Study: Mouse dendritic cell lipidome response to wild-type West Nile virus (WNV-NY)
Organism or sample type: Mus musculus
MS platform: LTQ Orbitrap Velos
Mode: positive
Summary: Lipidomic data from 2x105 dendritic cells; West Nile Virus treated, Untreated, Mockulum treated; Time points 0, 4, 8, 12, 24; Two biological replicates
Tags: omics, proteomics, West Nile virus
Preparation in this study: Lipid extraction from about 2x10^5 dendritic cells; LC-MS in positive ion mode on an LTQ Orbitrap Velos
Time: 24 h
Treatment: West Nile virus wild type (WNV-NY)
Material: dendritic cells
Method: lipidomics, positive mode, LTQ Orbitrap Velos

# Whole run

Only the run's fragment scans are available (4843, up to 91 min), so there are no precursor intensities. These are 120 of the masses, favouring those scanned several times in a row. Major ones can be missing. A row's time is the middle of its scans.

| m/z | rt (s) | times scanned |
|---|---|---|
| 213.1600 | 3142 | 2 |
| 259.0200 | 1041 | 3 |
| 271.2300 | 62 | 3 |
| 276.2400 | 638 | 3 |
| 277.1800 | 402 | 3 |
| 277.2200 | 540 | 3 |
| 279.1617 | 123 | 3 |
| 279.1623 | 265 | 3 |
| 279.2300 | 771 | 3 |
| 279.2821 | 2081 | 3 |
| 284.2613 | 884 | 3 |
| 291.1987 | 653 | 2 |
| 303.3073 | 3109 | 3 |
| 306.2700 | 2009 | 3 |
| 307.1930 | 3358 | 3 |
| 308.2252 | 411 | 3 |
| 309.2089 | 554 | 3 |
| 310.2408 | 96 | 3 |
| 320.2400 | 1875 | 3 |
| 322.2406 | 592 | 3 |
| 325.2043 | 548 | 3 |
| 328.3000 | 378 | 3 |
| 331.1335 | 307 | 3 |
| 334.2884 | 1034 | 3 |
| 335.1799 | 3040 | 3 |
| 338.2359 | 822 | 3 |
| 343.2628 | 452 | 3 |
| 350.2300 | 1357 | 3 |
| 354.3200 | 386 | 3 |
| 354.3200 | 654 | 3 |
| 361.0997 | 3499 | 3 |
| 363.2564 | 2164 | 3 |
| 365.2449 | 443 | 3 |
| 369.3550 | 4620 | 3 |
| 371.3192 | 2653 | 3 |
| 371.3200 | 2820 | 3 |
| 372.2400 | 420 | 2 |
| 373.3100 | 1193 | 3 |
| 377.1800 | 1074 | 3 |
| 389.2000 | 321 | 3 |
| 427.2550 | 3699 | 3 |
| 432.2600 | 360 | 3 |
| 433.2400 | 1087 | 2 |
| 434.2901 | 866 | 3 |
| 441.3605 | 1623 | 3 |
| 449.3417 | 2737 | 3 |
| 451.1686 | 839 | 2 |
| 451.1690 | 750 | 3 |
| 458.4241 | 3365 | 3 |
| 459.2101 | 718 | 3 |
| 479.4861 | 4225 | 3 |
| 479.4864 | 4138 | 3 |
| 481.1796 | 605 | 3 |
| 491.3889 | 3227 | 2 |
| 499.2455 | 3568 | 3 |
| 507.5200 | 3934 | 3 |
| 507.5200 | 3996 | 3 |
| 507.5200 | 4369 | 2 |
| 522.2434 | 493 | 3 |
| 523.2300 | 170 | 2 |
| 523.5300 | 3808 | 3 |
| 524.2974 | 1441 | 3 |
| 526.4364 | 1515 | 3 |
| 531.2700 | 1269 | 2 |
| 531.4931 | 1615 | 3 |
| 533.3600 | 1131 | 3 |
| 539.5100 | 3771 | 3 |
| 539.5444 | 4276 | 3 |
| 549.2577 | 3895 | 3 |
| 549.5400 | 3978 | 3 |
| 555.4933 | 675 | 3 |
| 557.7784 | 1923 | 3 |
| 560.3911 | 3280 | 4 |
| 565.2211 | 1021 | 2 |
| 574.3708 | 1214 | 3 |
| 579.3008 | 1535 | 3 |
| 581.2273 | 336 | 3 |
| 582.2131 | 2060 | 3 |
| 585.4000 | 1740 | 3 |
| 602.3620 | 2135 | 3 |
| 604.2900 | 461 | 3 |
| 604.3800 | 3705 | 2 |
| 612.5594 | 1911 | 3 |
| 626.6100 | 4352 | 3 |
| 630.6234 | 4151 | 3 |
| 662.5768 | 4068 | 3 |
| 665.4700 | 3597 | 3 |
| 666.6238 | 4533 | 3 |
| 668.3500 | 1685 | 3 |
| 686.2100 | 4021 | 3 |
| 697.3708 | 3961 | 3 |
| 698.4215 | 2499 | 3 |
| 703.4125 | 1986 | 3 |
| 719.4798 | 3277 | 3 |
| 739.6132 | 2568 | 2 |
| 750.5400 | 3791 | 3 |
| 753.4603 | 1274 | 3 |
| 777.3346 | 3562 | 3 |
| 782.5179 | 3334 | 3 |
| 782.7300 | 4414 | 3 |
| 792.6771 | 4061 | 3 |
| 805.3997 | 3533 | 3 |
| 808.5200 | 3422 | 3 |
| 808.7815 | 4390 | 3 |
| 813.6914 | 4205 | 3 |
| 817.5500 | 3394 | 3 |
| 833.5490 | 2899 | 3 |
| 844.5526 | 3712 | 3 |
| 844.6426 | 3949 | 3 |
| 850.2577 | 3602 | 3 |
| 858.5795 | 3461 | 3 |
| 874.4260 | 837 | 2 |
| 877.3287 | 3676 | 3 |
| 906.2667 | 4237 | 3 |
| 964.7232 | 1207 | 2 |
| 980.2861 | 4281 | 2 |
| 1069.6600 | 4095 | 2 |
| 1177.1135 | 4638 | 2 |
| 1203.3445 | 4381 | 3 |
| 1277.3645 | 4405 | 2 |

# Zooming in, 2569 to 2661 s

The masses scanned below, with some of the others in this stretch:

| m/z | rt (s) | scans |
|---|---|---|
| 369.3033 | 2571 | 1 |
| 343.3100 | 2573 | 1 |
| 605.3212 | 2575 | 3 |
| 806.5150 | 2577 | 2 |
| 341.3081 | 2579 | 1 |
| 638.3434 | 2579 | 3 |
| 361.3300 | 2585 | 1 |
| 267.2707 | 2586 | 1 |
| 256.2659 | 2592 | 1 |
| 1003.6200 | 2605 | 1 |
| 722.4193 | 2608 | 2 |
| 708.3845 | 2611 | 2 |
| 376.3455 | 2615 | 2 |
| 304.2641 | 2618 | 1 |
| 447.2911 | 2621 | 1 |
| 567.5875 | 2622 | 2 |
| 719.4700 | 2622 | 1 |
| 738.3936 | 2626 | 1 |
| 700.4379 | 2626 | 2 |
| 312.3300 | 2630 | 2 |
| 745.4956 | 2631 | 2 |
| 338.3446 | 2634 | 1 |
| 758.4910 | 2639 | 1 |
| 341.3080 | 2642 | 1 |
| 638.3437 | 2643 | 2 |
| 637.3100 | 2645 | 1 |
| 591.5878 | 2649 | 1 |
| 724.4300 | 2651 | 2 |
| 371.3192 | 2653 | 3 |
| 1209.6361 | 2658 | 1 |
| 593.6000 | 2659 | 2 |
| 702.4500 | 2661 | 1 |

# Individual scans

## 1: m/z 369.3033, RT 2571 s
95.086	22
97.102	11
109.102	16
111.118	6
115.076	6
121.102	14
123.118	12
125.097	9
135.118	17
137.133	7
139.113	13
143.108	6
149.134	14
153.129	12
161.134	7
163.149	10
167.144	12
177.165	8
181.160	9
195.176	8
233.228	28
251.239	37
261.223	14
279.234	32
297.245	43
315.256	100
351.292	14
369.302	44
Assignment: Ion formula C22H41O4+; adduct and structure open. Confidence 0.92.
Peak formulas, by exact mass: 95.086: C7H11+ | 97.102: C7H13+ | 109.102: C8H13+ | 111.118: C8H15+ | 115.076: C6H11O2+ | 121.102: C9H13+ | 123.118: C9H15+ | 125.097: C8H13O+ | 135.118: C10H15+ | 137.133: C10H17+ | 139.113: C9H15O+ | 143.108: C8H15O2+ | 149.134: C11H17+ | 153.129: C10H17O+ | 161.134: C12H17+ | 163.149: C12H19+ | 167.144: C11H19O+ | 177.165: C13H21+ | 181.160: C12H21O+ | 195.176: C13H23O+ | 233.228: C17H29+ | 251.239: C17H31O+ | 279.234: C18H31O2+ (loss of C4H10O2) | 297.245: C18H33O3+ (loss of C4H8O) | 315.256: C18H35O4+ (loss of C4H6) | 351.292: C22H39O3+ (loss of H2O) | 369.302: C22H41O4+ precursor
Structure candidates, most likely first: 1,6-dioxacyclotetracosane-7,24-dione, O=C1CCCCCCCCCCCCCCCCC(=O)OCCCCO1 as [M+H]+ 0.14 | O=C(O)CCCCCCCCCCCCCCCCC(=O)OCCCCO as [M+H-H2O]+ (in silico) 0.04 | something else 0.82

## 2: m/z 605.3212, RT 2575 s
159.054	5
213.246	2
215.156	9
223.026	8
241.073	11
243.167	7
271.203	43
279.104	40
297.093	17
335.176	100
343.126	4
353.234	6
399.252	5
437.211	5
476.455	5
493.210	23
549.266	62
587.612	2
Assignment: Ion formula C33H51O6P2+; adduct and structure open. A better scan would help confirm this.

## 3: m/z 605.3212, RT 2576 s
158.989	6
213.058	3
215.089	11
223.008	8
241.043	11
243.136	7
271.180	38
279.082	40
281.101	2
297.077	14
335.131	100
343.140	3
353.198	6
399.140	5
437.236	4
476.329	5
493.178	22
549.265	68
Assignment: Ion formula C33H51O6P2+; adduct and structure open. A better scan would help confirm this.

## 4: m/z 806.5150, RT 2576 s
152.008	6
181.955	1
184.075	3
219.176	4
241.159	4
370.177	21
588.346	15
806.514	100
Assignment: Tentatively CC(C)Cc1cc(Cn2c(=O)n(Cc3cc(CC(C)C)c(O)c(C(C)(C)C)c3)c(=O)n(Cc3cc(CC(C)C)c(O)c(C(C)(C)C)c3)c2=O)cc(C(C)(C)C)c1O or a related isomer (C48H69N3O6, [M+Na]+). Confidence 0.51.
Peak formulas, by exact mass: 152.008: C3H3N3NaO3+ | 184.075: C10H11NNaO+ | 219.176: C15H23O+ | 241.159: C15H22NaO+ | 370.177: C18H25N3NaO4+ | 806.514: C48H69N3NaO6+ precursor

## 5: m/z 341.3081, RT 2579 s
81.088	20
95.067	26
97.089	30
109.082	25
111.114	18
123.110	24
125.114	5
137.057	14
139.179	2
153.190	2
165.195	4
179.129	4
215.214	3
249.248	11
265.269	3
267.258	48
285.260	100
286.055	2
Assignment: Best ion formula, uncertain: C21H41O3+. Much of the strong signal is not assigned to this ion.

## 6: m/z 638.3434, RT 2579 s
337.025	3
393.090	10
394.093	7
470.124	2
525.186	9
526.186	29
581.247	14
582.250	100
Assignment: Best ion formula, uncertain: C33H54NO7P2+. Another ion of the same compound would help confirm this. Much of the strong signal is not assigned to this ion.

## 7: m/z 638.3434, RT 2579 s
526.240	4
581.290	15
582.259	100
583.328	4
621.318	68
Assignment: Best ion formula, uncertain: C33H54NO7P2+. Another ion of the same compound would help confirm this. Much of the strong signal is not assigned to this ion.

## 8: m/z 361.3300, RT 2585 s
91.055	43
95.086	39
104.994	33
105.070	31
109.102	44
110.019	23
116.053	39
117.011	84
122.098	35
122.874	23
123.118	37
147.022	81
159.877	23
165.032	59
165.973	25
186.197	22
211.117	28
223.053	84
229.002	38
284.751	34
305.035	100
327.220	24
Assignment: Low-mass fragments fit 123.118 C9H15+, 122.098 C8H12N+, 109.102 C8H13+, 105.070 C8H9+, 95.086 C7H11+, 91.055 C7H7+. Formula: undetermined. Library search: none.

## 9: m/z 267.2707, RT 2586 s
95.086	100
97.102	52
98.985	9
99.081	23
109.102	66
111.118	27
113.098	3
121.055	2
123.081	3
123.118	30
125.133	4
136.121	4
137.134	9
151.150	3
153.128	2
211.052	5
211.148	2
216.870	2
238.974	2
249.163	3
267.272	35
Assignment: Ion formula C18H35O+; adduct and structure open. Confidence 1.00.
Peak formulas, by exact mass: 95.086: C7H11+ | 97.102: C7H13+ | 99.081: C6H11O+ | 109.102: C8H13+ | 111.118: C8H15+ | 123.118: C9H15+ | 125.133: C9H17+ | 137.134: C10H17+ | 267.272: C18H35O+ precursor

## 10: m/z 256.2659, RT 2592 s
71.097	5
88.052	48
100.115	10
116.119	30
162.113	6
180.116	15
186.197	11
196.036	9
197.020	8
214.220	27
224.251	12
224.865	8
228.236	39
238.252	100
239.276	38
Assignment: Best ion formula, uncertain: C16H34NO+. A better scan would help confirm this.

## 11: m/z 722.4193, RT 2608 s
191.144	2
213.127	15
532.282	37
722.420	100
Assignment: Likely formula C42H57N3O6 ([M+Na]+, ion C42H57N3NaO6+). Confidence 0.89. Class: Benzene and substituted derivatives.
Peak formulas, by exact mass: 191.144: C13H19O+ | 213.127: C13H18NaO+ | 532.282: C29H39N3NaO5+ | 722.420: C42H57N3NaO6+ precursor

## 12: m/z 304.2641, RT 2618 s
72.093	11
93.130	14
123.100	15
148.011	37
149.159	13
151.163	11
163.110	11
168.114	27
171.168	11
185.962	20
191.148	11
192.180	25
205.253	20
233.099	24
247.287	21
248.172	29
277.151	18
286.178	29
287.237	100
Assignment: Precursor loses NH3 to 287.237. Formula: undetermined. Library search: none.

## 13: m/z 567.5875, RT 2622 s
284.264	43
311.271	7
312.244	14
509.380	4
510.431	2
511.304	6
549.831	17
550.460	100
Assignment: Best ion formula, uncertain: C36H75N2O2+. Much of the strong signal is not assigned to this ion.

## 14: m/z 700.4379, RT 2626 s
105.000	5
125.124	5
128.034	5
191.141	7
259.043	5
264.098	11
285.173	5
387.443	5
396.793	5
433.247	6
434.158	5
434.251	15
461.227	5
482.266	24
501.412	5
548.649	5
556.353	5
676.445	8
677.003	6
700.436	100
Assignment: Best ion formula, uncertain: C42H58N3O6+. Another ion of the same compound would help confirm this.

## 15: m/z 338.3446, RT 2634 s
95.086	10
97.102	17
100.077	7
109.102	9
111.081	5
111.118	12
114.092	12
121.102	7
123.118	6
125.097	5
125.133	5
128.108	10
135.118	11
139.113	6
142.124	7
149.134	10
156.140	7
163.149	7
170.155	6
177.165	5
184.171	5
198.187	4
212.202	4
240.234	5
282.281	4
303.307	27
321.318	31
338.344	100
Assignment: Likely formula C22H43NO ([M+H]+, ion C22H44NO+). Confidence 0.98. Class: Fatty Acyls.
Peak formulas, by exact mass: 95.086: C7H11+ | 97.102: C7H13+ | 100.077: C5H10NO+ | 109.102: C8H13+ | 111.081: C7H11O+ | 111.118: C8H15+ | 114.092: C6H12NO+ | 121.102: C9H13+ | 123.118: C9H15+ | 125.097: C8H13O+ | 125.133: C9H17+ | 128.108: C7H14NO+ | 135.118: C10H15+ | 139.113: C9H15O+ | 142.124: C8H16NO+ | 149.134: C11H17+ | 156.140: C9H18NO+ | 163.149: C12H19+ | 170.155: C10H20NO+ | 177.165: C13H21+ | 184.171: C11H22NO+ | 198.187: C12H24NO+ | 212.202: C13H26NO+ | 240.234: C15H30NO+ (loss of C7H14) | 282.281: C18H36NO+ (loss of C4H8) | 303.307: C22H39+ (loss of H2O + NH3) | 321.318: C22H41O+ (loss of NH3) | 338.344: C22H44NO+ precursor

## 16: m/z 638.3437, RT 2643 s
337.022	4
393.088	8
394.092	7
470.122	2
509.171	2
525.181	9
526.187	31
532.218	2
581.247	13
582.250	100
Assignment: Best ion formula, uncertain: C33H54NO7P2+. Another ion of the same compound would help confirm this. Much of the strong signal is not assigned to this ion.

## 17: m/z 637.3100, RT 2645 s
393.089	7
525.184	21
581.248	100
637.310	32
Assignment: Precursor loses C4H8 to 581.248. Candidate ion formulas, none certain: C33H49O10S+, score 0.56. The first would be C33H48O10S as [M+H]+. Assuming C33H49O10S+: assigned product ions: 581.248 C29H41O10S+, 525.184 C25H33O10S+, 393.089 C15H21O10S+. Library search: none.

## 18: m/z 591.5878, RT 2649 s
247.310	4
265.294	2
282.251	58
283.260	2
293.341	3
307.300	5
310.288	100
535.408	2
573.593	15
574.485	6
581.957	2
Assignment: Best ion formula, uncertain: C38H75N2O2+. A better scan would help confirm this. Confidence 0.73.
Structure candidates for C38H74N2O2 [M+H]+, most likely first: N-[2-[[(Z)-octadec-9-enoyl]amino]ethyl]octadecanamide, CCCCCCCCC=CCCCCCCCC(=O)NCCNC(=O)CCCCCCCCCCCCCCCCC 0.24 | something else 0.76

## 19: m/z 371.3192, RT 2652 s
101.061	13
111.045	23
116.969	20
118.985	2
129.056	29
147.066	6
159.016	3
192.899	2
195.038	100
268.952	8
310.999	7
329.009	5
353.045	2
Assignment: Ion formula C22H43O4+; adduct and structure open. Much of the strong signal is not assigned to this ion.

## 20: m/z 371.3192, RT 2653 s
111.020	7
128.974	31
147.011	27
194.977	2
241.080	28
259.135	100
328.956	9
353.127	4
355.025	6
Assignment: Ion formula C22H43O4+; adduct and structure open. A better scan would help confirm this. Much of the strong signal is not assigned to this ion.

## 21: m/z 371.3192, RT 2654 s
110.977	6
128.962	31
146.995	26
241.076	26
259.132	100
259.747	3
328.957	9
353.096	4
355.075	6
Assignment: Ion formula C22H43O4+; adduct and structure open. A better scan would help confirm this. Much of the strong signal is not assigned to this ion.

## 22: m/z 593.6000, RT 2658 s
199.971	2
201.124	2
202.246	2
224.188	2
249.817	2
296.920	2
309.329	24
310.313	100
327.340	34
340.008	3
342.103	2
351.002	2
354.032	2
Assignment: Likely CCCCCCCCCCCCCCCCCC(=O)NCCNC(=O)CCCCCCCCCCCCCCCCC or a close isomer (C38H76N2O2, [M+H]+). Confidence 0.74. Class: Fatty Acyls.
Peak formulas, by exact mass: 309.329: C20H41N2+ | 310.313: C20H40NO+ | 327.340: C20H43N2O+

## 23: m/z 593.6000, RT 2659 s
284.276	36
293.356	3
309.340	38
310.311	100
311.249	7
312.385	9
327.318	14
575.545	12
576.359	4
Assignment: Ion formula C38H77N2O2+; adduct and structure open. A better scan would help confirm this.

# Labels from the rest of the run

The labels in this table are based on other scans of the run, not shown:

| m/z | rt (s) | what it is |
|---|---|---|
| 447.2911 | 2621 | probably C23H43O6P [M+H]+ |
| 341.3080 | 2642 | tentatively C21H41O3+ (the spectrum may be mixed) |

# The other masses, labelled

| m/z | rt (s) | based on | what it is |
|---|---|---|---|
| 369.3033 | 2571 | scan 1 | C22H41O4+ |
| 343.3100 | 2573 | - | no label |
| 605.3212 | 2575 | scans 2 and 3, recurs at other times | probably C33H51O6P2+ (perhaps background, or a peak's tail) |
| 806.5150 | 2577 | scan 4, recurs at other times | tentatively CC(C)Cc1cc(Cn2c(=O)n(Cc3cc(CC(C)C)c(O)c(C(C)(C)C)c3)c(=O)n(Cc3cc(CC(C)C)c(O)c(C(C)(C)C)c3)c2=O)cc(C(C)(C)C)c1O or an isomer, C48H69N3O6 [M+Na]+, usually a lab contaminant (perhaps background, or a peak's tail) |
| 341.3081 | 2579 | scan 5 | tentatively C21H41O3+ (the spectrum may be mixed) |
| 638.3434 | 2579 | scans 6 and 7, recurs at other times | tentatively C33H54NO7P2+ (the spectrum may be mixed) (perhaps background, or a peak's tail) |
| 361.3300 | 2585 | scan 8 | no label |
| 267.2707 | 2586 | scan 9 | C18H35O+ |
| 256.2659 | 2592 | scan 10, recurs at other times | tentatively C16H34NO+ (perhaps background, or a peak's tail) |
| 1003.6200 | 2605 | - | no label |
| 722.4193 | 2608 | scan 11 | probably C42H57N3O6 [M+Na]+ |
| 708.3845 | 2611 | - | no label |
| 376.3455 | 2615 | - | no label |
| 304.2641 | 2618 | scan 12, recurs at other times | no label (perhaps background, or a peak's tail) |
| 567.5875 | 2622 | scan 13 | tentatively C36H75N2O2+ (the spectrum may be mixed) |
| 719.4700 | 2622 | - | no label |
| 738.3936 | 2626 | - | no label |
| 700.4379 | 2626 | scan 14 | tentatively C42H58N3O6+ |
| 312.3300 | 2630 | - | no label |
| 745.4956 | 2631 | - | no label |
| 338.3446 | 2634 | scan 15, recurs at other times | probably C22H43NO [M+H]+ (perhaps background, or a peak's tail) |
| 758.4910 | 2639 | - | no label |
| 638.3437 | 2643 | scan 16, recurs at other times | tentatively C33H54NO7P2+ (the spectrum may be mixed) (perhaps background, or a peak's tail) |
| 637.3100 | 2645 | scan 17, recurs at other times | no label (perhaps background, or a peak's tail) |
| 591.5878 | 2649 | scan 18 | tentatively C38H75N2O2+ |
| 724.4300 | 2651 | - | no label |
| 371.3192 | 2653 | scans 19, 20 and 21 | probably C22H43O4+ (the spectrum may be mixed) |
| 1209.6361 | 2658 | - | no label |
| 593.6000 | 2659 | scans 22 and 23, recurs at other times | likely CCCCCCCCCCCCCCCCCC(=O)NCCNC(=O)CCCCCCCCCCCCCCCCC or an isomer, C38H76N2O2 [M+H]+, usually a lab contaminant (perhaps background, or a peak's tail) |
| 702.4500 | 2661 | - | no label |